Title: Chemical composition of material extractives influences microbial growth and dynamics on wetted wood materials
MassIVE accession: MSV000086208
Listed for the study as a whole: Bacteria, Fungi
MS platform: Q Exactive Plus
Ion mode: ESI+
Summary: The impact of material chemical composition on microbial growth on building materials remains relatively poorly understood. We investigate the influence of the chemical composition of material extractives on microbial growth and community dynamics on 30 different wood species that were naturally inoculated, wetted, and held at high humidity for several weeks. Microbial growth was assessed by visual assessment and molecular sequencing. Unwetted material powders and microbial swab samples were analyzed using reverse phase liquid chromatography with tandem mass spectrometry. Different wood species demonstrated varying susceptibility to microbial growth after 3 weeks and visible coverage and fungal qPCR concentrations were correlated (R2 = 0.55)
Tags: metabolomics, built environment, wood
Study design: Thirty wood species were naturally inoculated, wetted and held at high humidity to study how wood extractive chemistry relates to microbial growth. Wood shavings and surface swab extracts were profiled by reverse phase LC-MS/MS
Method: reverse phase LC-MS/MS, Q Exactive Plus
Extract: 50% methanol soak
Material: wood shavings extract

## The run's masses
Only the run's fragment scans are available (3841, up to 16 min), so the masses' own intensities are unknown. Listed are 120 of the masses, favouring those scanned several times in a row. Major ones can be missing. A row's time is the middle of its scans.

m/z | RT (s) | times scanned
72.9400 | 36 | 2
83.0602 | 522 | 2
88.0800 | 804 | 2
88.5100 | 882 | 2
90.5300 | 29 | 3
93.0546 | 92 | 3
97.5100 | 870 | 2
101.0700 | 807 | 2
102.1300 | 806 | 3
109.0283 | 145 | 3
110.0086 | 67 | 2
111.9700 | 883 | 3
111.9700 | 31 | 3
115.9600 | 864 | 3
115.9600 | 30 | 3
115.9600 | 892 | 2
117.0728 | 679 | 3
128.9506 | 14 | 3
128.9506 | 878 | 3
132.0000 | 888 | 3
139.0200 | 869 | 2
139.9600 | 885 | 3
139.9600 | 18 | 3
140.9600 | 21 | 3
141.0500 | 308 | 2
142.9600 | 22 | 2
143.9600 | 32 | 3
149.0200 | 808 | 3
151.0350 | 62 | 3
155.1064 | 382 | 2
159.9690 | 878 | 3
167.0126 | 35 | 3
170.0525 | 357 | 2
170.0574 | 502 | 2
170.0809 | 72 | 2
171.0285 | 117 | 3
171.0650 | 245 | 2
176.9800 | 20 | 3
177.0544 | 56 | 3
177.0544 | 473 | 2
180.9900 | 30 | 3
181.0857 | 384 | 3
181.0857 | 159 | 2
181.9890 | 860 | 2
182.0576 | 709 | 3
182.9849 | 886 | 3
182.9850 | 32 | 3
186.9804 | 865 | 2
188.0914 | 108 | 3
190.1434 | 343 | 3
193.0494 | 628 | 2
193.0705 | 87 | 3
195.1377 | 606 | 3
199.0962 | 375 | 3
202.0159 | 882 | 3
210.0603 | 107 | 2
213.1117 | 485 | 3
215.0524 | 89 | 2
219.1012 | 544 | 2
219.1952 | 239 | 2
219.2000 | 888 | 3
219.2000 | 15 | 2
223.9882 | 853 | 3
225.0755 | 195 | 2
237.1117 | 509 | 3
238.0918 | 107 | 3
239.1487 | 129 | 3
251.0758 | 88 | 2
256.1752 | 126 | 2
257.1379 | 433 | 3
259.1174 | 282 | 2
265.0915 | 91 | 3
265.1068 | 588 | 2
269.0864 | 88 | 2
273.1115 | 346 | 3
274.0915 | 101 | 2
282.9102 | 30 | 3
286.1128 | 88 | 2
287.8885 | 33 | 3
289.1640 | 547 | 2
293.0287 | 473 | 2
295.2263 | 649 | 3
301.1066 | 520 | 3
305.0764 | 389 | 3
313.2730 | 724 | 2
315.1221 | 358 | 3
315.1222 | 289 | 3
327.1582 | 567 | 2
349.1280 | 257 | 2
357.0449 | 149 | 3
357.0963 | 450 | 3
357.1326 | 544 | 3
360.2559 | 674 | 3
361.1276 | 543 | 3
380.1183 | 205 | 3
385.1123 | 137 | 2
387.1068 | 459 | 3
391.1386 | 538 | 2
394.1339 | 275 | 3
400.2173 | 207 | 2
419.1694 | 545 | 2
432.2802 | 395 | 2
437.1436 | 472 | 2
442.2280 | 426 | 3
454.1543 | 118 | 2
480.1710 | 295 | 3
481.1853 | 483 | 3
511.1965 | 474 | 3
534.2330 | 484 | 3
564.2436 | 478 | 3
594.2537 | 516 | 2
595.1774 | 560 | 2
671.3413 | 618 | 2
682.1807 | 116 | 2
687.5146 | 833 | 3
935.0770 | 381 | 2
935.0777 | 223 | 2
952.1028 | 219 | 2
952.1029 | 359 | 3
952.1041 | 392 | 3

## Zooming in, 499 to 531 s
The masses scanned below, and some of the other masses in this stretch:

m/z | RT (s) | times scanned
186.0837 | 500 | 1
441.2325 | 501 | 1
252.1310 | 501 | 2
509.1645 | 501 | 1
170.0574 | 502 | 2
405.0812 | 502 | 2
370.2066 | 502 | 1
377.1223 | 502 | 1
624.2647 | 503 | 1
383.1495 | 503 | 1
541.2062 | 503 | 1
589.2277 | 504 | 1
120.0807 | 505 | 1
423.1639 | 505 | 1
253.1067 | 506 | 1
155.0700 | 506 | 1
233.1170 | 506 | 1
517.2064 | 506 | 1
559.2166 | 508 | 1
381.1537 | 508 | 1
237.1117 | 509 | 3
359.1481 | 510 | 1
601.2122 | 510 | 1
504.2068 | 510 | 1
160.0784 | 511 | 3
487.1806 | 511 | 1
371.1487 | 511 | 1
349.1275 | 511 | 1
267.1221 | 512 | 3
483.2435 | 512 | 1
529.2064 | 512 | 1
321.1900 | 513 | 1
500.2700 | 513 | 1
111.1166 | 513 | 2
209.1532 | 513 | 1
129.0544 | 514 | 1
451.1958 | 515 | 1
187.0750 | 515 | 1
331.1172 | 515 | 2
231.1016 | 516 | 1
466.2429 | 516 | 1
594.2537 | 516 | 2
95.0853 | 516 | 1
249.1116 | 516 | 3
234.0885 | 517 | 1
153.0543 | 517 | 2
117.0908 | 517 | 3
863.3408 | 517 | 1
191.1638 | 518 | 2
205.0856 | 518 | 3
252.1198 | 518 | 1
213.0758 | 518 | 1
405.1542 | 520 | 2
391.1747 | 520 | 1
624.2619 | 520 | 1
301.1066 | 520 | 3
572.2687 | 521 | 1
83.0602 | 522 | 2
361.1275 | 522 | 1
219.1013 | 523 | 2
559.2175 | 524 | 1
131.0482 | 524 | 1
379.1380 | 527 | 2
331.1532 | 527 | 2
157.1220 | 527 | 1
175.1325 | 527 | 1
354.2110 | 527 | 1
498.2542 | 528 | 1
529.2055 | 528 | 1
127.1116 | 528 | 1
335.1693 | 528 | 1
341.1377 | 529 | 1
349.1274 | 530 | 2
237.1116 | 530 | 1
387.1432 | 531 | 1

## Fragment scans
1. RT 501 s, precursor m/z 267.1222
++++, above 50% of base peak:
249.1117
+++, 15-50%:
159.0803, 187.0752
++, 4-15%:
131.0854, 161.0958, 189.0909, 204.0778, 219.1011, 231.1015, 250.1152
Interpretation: Ion C14H19O5+, likely [M+H]+ of C14H18O5; structure open. (p = 0.94).
Annotated peaks: 249.1117 = C14H17O4+ loss of H2O; 231.1015 = C14H15O3+ loss of 2 H2O; 219.1011 = C13H15O3+ loss of CH4O2; 189.0909 = C12H13O2+ loss of C2H6O3; 187.0752 = C12H11O2+; 161.0958 = C11H13O+; 159.0803 = C11H11O+; 131.0854 = C10H11+

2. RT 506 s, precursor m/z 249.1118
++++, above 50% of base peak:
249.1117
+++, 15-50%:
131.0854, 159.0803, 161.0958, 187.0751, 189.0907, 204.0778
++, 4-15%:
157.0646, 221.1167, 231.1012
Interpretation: The ion is C14H17O4+. (p = 1.00).
Annotated peaks: 249.1117 = C14H17O4+ (precursor); 231.1012 = C14H15O3+ loss of H2O; 221.1167 = C13H17O3+ loss of CO; 204.0778 = C12H12O3+•; 189.0907 = C12H13O2+ loss of C2H4O2; 187.0751 = C12H11O2+ loss of C2H6O2; 161.0958 = C11H13O+ loss of C3H4O3; 159.0803 = C11H11O+ loss of C3H6O3; 157.0646 = C11H9O+ loss of C3H8O3; 131.0854 = C10H11+

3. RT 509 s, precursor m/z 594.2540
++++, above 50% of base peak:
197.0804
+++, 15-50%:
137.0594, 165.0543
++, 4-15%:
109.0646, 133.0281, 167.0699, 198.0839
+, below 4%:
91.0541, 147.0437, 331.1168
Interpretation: Ion C29H40NO12+, likely [M+NH4]+ of C29H36O12; structure open. (p = 0.99).
Annotated peaks: 197.0804 = C10H13O4+; 167.0699 = C9H11O3+; 165.0543 = C9H9O3+; 137.0594 = C8H9O2+; 133.0281 = C8H5O2+; 109.0646 = C7H9O+

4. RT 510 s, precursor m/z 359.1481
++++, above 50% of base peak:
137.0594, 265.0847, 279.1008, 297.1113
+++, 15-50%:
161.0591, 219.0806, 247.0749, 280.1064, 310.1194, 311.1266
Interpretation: The ion is C20H23O6+. (p = 1.00).
Annotated peaks: 311.1266 = C19H19O4+ loss of CH4O2; 310.1194 = C19H18O4+•; 297.1113 = C18H17O4+ loss of C2H6O2; 279.1008 = C18H15O3+; 265.0847 = C17H13O3+; 247.0749 = C17H11O2+; 161.0591 = C10H9O2+; 137.0594 = C8H9O2+

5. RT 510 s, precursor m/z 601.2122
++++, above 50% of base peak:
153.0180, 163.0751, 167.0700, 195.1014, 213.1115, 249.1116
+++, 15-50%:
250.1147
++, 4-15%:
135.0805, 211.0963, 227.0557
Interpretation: The ion is C27H37O15+. (p = 0.99).
Annotated peaks: 249.1116 = C14H17O4+; 227.0557 = C10H11O6+; 213.1115 = C11H17O4+; 211.0963 = C11H15O4+; 195.1014 = C11H15O3+; 167.0700 = C9H11O3+; 163.0751 = C10H11O2+; 153.0180 = C7H5O4+; 135.0805 = C9H11O+

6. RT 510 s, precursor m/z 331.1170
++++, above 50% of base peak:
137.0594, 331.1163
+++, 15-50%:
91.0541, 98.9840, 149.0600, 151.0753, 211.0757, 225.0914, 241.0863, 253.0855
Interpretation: Ion C18H19O6+, likely [M+H]+ of C18H18O6; structure open. A better scan would help confirm this. (p = 0.82).
Annotated peaks: 331.1163 = C18H19O6+ (precursor); 253.0855 = C16H13O3+ loss of C2H6O3; 241.0863 = C15H13O3+ loss of C3H6O3; 225.0914 = C15H13O2+; 211.0757 = C14H11O2+; 151.0753 = C9H11O2+; 149.0600 = C9H9O2+; 137.0594 = C8H9O2+; 91.0541 = C7H7+

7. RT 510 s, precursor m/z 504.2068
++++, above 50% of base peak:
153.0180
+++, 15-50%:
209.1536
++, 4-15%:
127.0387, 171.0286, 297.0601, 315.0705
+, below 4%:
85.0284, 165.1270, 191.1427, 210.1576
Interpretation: Ion C22H34NO12+, likely [M+NH4]+ of C22H30O12; structure open. (p = 0.95).
Annotated peaks: 315.0705 = C13H15O9+; 297.0601 = C13H13O8+; 209.1536 = C13H21O2+; 171.0286 = C7H7O5+; 153.0180 = C7H5O4+; 127.0387 = C6H7O3+

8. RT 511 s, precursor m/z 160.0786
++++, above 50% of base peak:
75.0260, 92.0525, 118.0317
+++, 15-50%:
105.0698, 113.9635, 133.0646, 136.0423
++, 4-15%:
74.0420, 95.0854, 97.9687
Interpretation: Losses from the precursor: C3H6 to 118.0317. By mass alone: 95.0854 C7H11+. Ranked ion formulas (unconfirmed): C7H14NOS+, score 0.33. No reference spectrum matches.

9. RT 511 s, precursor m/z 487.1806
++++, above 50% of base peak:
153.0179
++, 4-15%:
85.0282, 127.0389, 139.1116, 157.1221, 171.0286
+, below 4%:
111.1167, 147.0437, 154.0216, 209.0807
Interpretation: Appears at about the same time as scan 7, and the two masses fit one molecule, C22H30O12, as [M+NH4]+ there and [M+H]+ here. The ion is then C22H31O12+.
Annotated peaks: 171.0286 = C7H7O5+; 157.1221 = C9H17O2+; 153.0179 = C7H5O4+; 139.1116 = C9H15O+; 127.0389 = C6H7O3+; 85.0282 = C4H5O2+

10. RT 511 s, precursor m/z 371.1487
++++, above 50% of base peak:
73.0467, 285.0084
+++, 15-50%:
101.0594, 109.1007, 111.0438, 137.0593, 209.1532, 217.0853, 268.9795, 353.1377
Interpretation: Tentative composition C21H23O6+. (p = 0.64).
Annotated peaks: 353.1377 = C21H21O5+ loss of H2O; 217.0853 = C13H13O3+; 137.0593 = C8H9O2+; 111.0438 = C6H7O2+; 109.1007 = C8H13+; 101.0594 = C5H9O2+

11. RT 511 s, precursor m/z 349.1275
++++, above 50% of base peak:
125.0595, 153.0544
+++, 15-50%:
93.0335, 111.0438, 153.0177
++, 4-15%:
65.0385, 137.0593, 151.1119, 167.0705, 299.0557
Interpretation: Ion C18H21O7+, likely [M+H]+ of C18H20O7; structure open. (p = 0.83).
Candidates for C18H20O7 [M+H]+, with the chance of each: COc1cc(C(O)C(CO)Oc2ccc(C=O)cc2OC)ccc1O: 0.16; COc1cc(C2Oc3cc(CO)cc(OC)c3OC2CO)ccc1O: 0.05; none of these: 0.79
Annotated peaks: 167.0705 = C9H11O3+; 153.0544 = C8H9O3+; 153.0177 = C7H5O4+; 151.1119 = C10H15O+; 137.0593 = C8H9O2+; 125.0595 = C7H9O2+; 111.0438 = C6H7O2+; 93.0335 = C6H5O+; 65.0385 = C5H5+

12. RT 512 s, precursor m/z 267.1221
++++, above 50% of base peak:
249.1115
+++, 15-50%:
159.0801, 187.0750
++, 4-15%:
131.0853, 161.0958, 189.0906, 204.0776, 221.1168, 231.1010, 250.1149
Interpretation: Ion C14H19O5+, likely [M+H]+ of C14H18O5; structure open. (p = 0.94).
Annotated peaks: 249.1115 = C14H17O4+ loss of H2O; 231.1010 = C14H15O3+ loss of 2 H2O; 221.1168 = C13H17O3+ loss of CH2O2; 189.0906 = C12H13O2+ loss of C2H6O3; 187.0750 = C12H11O2+; 161.0958 = C11H13O+; 159.0801 = C11H11O+; 131.0853 = C10H11+

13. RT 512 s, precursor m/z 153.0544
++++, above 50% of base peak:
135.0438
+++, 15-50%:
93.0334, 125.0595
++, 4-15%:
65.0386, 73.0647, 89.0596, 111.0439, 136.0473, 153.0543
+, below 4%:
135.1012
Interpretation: The ion is C8H9O3+. (p = 1.00).
Annotated peaks: 153.0543 = C8H9O3+ (precursor); 135.0438 = C8H7O2+ loss of H2O; 125.0595 = C7H9O2+ loss of CO; 111.0439 = C6H7O2+ loss of C2H2O; 93.0334 = C6H5O+ loss of C2H4O2; 65.0386 = C5H5+ loss of C3H4O3

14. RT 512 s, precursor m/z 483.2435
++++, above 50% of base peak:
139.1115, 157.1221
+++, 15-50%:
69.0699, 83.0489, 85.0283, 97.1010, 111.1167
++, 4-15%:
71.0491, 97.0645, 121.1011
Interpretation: The ion is C21H39O12+. (p = 0.98). Class: Fatty Acyls.
Annotated peaks: 157.1221 = C9H17O2+; 139.1115 = C9H15O+; 121.1011 = C9H13+; 111.1167 = C8H15+; 97.1010 = C7H13+; 97.0645 = C6H9O+; 85.0283 = C4H5O2+; 83.0489 = C5H7O+; 71.0491 = C4H7O+; 69.0699 = C5H9+

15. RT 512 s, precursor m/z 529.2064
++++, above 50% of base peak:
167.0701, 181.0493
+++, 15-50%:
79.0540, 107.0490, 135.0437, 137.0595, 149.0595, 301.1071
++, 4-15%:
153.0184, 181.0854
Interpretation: The ion is C28H33O10+. (p = 0.94).
Annotated peaks: 301.1071 = C17H17O5+; 181.0854 = C10H13O3+; 181.0493 = C9H9O4+; 167.0701 = C9H11O3+; 153.0184 = C7H5O4+; 149.0595 = C9H9O2+; 137.0595 = C8H9O2+; 135.0437 = C8H7O2+; 107.0490 = C7H7O+; 79.0540 = C6H7+

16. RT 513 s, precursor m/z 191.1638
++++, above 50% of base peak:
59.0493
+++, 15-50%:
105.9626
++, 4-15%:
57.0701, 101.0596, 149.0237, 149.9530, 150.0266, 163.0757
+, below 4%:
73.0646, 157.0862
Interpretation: Ion C10H23O3+, likely [M+H]+ of C10H22O3; structure open. (p = 0.90). Class: Organooxygen compounds.
Candidates for C10H22O3 [M+H]+, with the chance of each: 1-(1-butoxypropan-2-yloxy)propan-2-ol, CCCCOCC(C)OCC(C)O: 0.20; 2-(2-butoxypropoxy)propan-1-ol, CCCCOC(C)COC(C)CO: 0.04; none of these: 0.76
Annotated peaks: 101.0596 = C5H9O2+; 59.0493 = C3H7O+; 57.0701 = C4H9+

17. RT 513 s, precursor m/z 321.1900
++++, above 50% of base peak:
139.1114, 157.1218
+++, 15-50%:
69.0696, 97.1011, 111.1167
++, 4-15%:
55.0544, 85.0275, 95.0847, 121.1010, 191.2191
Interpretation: Ion C15H29O7+, likely [M+H]+ of C15H28O7; structure open. (p = 0.82).
Annotated peaks: 157.1218 = C9H17O2+; 139.1114 = C9H15O+; 121.1010 = C9H13+; 111.1167 = C8H15+; 97.1011 = C7H13+; 95.0847 = C7H11+; 85.0275 = C4H5O2+; 69.0696 = C5H9+; 55.0544 = C4H7+

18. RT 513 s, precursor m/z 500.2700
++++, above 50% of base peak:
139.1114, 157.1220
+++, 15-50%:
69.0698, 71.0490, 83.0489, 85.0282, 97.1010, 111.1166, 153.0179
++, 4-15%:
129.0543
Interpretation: Ion C21H42NO12+, likely [M+NH4]+ of C21H38O12; structure open. (p = 0.99).
Annotated peaks: 157.1220 = C9H17O2+; 153.0179 = C7H5O4+; 139.1114 = C9H15O+; 129.0543 = C6H9O3+; 111.1166 = C8H15+; 97.1010 = C7H13+; 85.0282 = C4H5O2+; 83.0489 = C5H7O+; 71.0490 = C4H7O+; 69.0698 = C5H9+

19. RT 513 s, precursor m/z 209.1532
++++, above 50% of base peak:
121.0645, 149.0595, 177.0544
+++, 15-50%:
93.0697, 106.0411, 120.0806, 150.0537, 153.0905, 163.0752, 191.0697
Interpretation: Losses from the precursor: C4H8 to 153.0905. By mass alone: 93.0697 C7H9+. Formula: undetermined. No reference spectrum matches.

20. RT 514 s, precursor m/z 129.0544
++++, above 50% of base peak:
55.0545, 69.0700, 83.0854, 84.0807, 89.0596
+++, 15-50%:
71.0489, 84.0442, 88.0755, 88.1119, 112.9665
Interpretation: Losses from the precursor: C2H2O3 to 55.0545. By mass alone: 89.0596 C4H9O2+, 84.0442 C4H6NO+, 69.0700 C5H9+, 55.0545 C4H7+. Formula: undetermined. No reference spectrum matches.

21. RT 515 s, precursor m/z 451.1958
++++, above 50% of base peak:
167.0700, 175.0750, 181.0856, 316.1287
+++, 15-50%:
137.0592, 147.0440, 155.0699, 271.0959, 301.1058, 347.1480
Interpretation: Ion C23H31O9+, likely [M+H]+ of C23H30O9; structure open. (p = 0.88).
Annotated peaks: 347.1480 = C19H23O6+; 316.1287 = C18H20O5+•; 301.1058 = C17H17O5+; 271.0959 = C16H15O4+; 181.0856 = C10H13O3+; 175.0750 = C11H11O2+; 167.0700 = C9H11O3+; 155.0699 = C8H11O3+; 147.0440 = C9H7O2+; 137.0592 = C8H9O2+

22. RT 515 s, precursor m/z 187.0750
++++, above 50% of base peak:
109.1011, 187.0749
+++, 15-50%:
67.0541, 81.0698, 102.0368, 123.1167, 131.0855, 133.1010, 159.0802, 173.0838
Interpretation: The ion is C12H11O2+.

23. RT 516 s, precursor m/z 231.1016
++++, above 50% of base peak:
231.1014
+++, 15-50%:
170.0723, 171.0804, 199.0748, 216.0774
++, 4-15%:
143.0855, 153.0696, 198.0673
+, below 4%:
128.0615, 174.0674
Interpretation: The ion is C14H15O3+. (p = 1.00).
Annotated peaks: 231.1014 = C14H15O3+ (precursor); 216.0774 = C13H12O3+•; 199.0748 = C13H11O2+ loss of CH4O; 198.0673 = C13H10O2+•; 171.0804 = C12H11O+ loss of C2H4O2; 170.0723 = C12H10O+•; 153.0696 = C12H9+ loss of C2H6O3; 143.0855 = C11H11+ loss of C3H4O3; 128.0615 = C10H8+•

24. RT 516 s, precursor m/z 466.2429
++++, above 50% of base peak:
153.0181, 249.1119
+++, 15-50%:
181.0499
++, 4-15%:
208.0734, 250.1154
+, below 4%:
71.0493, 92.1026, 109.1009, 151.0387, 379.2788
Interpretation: Ranked ion formulas (unconfirmed): C24H36NO8+, score 0.71. Top candidate: [M+NH4]+ of C24H32O8. If C24H36NO8+: fragment formulas: 249.1119 C14H17O4+, 181.0499 C9H9O4+, 153.0181 C7H5O4+. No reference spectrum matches.

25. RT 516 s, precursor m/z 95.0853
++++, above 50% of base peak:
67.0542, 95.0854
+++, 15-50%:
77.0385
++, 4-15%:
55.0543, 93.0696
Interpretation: The ion is C7H11+. Possibly formed in the source. (p = 1.00).
Annotated peaks: 95.0854 = C7H11+ (precursor); 67.0542 = C5H7+ loss of C2H4; 55.0543 = C4H7+ loss of C3H4

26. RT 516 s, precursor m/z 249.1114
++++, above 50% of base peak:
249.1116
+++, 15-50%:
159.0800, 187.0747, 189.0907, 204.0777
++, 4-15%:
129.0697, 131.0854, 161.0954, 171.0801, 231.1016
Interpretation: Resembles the [M+H-H2O]+ spectrum of 1-[3-hydroxy-2-(2-hydroxypropan-2-yl)-2,3-dihydro-1-benzofuran-5-yl]ethanone (CC(=O)c1ccc2c(c1)C(O)C(C(C)(C)O)O2, m/z 219.1016); the precursor differs by +CH2O. Ion formula C14H17O4+. The formula is firmer than the structure.
Annotated peaks: 249.1116 = C14H17O4+ (precursor); 231.1016 = C14H15O3+ loss of H2O; 204.0777 = C12H12O3+•; 189.0907 = C12H13O2+ loss of C2H4O2; 187.0747 = C12H11O2+ loss of C2H6O2; 171.0801 = C12H11O+ loss of C2H6O3; 161.0954 = C11H13O+ loss of C3H4O3; 159.0800 = C11H11O+ loss of C3H6O3; 131.0854 = C10H11+; 129.0697 = C10H9+

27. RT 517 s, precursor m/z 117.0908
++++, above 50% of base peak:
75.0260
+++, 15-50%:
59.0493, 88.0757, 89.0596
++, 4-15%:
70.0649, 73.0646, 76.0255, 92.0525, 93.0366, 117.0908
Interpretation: The ion is C6H13O2+. Another ion of the same compound would help confirm this. Some main peaks are unassigned, so the spectrum may be mixed.

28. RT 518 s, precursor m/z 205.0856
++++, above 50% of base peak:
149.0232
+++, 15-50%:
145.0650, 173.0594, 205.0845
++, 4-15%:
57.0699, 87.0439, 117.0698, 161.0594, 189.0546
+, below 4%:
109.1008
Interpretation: The ion is C12H13O3+. (p = 1.00).
Annotated peaks: 205.0845 = C12H13O3+ (precursor); 189.0546 = C11H9O3+ loss of CH4; 173.0594 = C11H9O2+ loss of CH4O; 161.0594 = C10H9O2+ loss of C2H4O; 149.0232 = C8H5O3+ loss of C4H8; 145.0650 = C10H9O+ loss of C2H4O2; 117.0698 = C9H9+ loss of C3H4O3; 87.0439 = C4H7O2+; 57.0699 = C4H9+

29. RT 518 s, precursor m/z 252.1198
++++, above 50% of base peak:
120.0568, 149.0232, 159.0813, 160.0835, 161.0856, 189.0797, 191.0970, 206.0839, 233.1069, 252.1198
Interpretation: Formula: undetermined. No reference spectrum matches.

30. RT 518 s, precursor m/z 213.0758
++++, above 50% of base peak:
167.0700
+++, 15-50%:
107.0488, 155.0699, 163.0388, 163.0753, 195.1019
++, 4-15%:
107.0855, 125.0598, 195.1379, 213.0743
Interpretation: Ion C10H13O5+, likely [M+H]+ of C10H12O5; structure open. (p = 0.94).
Annotated peaks: 213.0743 = C10H13O5+ (precursor); 167.0700 = C9H11O3+ loss of CH2O2; 163.0388 = C9H7O3+; 155.0699 = C8H11O3+ loss of C2H2O2; 125.0598 = C7H9O2+ loss of C3H4O3; 107.0855 = C8H11+; 107.0488 = C7H7O+

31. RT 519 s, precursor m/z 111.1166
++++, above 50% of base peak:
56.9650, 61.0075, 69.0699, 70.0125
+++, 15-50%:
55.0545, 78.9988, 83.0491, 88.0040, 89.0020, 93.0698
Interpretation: Tentative composition C8H15+. Possibly formed in the source.

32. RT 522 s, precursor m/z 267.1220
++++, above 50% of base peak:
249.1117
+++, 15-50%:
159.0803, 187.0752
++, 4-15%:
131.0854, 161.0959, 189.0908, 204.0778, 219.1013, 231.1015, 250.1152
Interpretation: Ion C14H19O5+, likely [M+H]+ of C14H18O5; structure open. (p = 0.94).
Annotated peaks: 249.1117 = C14H17O4+ loss of H2O; 231.1015 = C14H15O3+ loss of 2 H2O; 219.1013 = C13H15O3+ loss of CH4O2; 189.0908 = C12H13O2+ loss of C2H6O3; 187.0752 = C12H11O2+; 161.0959 = C11H13O+; 159.0803 = C11H11O+; 131.0854 = C10H11+

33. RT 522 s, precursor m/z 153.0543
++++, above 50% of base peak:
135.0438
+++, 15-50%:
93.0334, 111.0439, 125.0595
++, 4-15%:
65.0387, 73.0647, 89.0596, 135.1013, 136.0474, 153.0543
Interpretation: The ion is C8H9O3+. (p = 1.00).
Annotated peaks: 153.0543 = C8H9O3+ (precursor); 135.0438 = C8H7O2+ loss of H2O; 125.0595 = C7H9O2+ loss of CO; 111.0439 = C6H7O2+ loss of C2H2O; 93.0334 = C6H5O+ loss of C2H4O2; 65.0387 = C5H5+ loss of C3H4O3

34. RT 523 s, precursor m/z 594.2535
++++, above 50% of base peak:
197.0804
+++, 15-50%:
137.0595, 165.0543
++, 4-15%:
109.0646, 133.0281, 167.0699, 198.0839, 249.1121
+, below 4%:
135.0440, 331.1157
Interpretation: Ion C29H40NO12+, likely [M+NH4]+ of C29H36O12; structure open. (p = 0.99). Class: Dibenzylbutane lignans.
Annotated peaks: 249.1121 = C14H17O4+; 197.0804 = C10H13O4+; 167.0699 = C9H11O3+; 165.0543 = C9H9O3+; 137.0595 = C8H9O2+; 133.0281 = C8H5O2+; 109.0646 = C7H9O+

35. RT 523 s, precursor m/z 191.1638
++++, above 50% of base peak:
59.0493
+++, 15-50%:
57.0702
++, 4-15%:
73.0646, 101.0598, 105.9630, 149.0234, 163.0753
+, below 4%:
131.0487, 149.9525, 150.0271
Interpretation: Ion C10H23O3+, likely [M+H]+ of C10H22O3; structure open. (p = 0.91). Class: Organooxygen compounds.
Candidates for C10H22O3 [M+H]+, with the chance of each: 1-(1-butoxypropan-2-yloxy)propan-2-ol, CCCCOCC(C)OCC(C)O: 0.20; 2-(2-butoxypropoxy)propan-1-ol, CCCCOC(C)COC(C)CO: 0.04; none of these: 0.76
Annotated peaks: 101.0598 = C5H9O2+; 73.0646 = C4H9O+; 59.0493 = C3H7O+; 57.0702 = C4H9+

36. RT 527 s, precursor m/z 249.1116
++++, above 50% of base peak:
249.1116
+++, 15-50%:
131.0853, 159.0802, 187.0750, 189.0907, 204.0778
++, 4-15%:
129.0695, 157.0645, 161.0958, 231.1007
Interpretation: The ion is C14H17O4+. (p = 1.00).
Annotated peaks: 249.1116 = C14H17O4+ (precursor); 231.1007 = C14H15O3+ loss of H2O; 204.0778 = C12H12O3+•; 189.0907 = C12H13O2+ loss of C2H4O2; 187.0750 = C12H11O2+ loss of C2H6O2; 161.0958 = C11H13O+ loss of C3H4O3; 159.0802 = C11H11O+ loss of C3H6O3; 157.0645 = C11H9O+ loss of C3H8O3; 131.0853 = C10H11+; 129.0695 = C10H9+

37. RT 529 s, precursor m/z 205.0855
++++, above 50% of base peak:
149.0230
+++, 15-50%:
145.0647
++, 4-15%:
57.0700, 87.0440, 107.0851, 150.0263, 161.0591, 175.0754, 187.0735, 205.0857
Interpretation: The ion is C12H13O3+. (p = 1.00).
Annotated peaks: 205.0857 = C12H13O3+ (precursor); 175.0754 = C11H11O2+ loss of CH2O; 161.0591 = C10H9O2+ loss of C2H4O; 149.0230 = C8H5O3+ loss of C4H8; 145.0647 = C10H9O+ loss of C2H4O2; 107.0851 = C8H11+ loss of C4H2O3; 87.0440 = C4H7O2+; 57.0700 = C4H9+

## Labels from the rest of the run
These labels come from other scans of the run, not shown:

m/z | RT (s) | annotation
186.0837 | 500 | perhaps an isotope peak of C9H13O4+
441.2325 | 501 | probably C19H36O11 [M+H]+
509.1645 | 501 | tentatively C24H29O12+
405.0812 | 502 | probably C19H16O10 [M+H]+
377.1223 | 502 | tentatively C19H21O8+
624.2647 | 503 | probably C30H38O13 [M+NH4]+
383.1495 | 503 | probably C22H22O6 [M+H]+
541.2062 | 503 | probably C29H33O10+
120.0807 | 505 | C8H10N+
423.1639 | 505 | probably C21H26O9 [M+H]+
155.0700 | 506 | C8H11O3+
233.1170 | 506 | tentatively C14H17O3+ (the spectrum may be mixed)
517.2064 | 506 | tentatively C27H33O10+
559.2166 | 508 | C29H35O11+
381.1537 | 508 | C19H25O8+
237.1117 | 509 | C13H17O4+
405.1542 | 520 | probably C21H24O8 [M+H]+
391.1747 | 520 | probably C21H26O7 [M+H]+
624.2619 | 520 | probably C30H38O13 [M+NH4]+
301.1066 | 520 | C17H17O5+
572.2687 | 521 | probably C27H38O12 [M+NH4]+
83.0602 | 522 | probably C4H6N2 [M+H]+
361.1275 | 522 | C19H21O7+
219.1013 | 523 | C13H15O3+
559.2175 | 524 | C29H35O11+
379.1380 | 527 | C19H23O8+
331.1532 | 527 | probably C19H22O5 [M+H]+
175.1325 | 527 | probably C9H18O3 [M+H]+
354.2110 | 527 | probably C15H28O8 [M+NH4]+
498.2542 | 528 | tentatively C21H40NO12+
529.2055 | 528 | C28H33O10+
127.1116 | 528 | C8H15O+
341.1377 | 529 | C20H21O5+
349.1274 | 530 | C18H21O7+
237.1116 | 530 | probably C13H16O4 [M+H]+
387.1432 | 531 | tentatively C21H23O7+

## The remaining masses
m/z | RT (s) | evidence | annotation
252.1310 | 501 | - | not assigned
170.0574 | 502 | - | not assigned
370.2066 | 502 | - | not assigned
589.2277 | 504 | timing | probably [M+H-H2O]+ of the molecule that gives 624.2647 (C30H38O13)
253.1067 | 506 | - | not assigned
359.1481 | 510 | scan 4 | C20H23O6+
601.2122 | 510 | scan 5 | C27H37O15+
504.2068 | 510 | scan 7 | probably C22H30O12 [M+NH4]+
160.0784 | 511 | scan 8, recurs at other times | not assigned (perhaps background, or a peak's tail)
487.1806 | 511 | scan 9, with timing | probably [M+H]+ of the molecule that gives 504.2068 (C22H30O12)
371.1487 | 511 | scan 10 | tentatively C21H23O6+
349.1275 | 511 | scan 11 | probably C18H20O7 [M+H]+
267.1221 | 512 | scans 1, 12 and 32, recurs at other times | probably C14H18O5 [M+H]+ (perhaps background, or a peak's tail)
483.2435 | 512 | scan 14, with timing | probably [M+H]+ of the molecule that gives 500.2700 (C21H38O12)
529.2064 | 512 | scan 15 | C28H33O10+
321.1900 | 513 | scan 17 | probably C15H28O7 [M+H]+
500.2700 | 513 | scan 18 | probably C21H38O12 [M+NH4]+
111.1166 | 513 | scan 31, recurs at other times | tentatively C8H15+ (perhaps background, or a peak's tail)
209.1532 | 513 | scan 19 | not assigned
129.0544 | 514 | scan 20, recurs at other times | not assigned (perhaps background, or a peak's tail)
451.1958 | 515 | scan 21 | probably C23H30O9 [M+H]+
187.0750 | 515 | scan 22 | probably C12H11O2+
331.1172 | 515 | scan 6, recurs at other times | probably C18H18O6 [M+H]+ (perhaps background, or a peak's tail)
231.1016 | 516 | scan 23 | C14H15O3+
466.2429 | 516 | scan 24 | not assigned
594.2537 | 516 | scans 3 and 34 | probably C29H36O12 [M+NH4]+
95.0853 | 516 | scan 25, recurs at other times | C7H11+ (perhaps background, or a peak's tail)
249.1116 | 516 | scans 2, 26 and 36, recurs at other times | C14H17O4+ (perhaps background, or a peak's tail)
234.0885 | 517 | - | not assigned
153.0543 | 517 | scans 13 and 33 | C8H9O3+
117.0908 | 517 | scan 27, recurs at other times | probably C6H13O2+ (the spectrum may be mixed) (perhaps background, or a peak's tail)
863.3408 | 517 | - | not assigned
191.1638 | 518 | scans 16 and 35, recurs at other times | probably C10H22O3 [M+H]+ (perhaps background, or a peak's tail)
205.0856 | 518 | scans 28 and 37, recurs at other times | C12H13O3+ (perhaps background, or a peak's tail)
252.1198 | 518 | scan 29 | not assigned
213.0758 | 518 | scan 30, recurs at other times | probably C10H12O5 [M+H]+ (perhaps background, or a peak's tail)
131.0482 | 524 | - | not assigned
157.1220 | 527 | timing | probably [M+H-H2O]+ of the molecule that gives 175.1325 (C9H18O3)
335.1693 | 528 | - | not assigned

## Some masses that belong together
- At 503 s, 2 masses probably come from one molecule, C30H38O13: 624.2647 [M+NH4]+ and 589.2277 [M+H-H2O]+.
- At 510 s, 2 masses probably come from one molecule, C22H30O12: 504.2068 [M+NH4]+ and 487.1806 [M+H]+.
- At 513 s, 2 masses probably come from one molecule, C21H38O12: 500.2700 [M+NH4]+ and 483.2435 [M+H]+.
- At 527 s, 2 masses probably come from one molecule, C9H18O3: 175.1325 [M+H]+ and 157.1220 [M+H-H2O]+.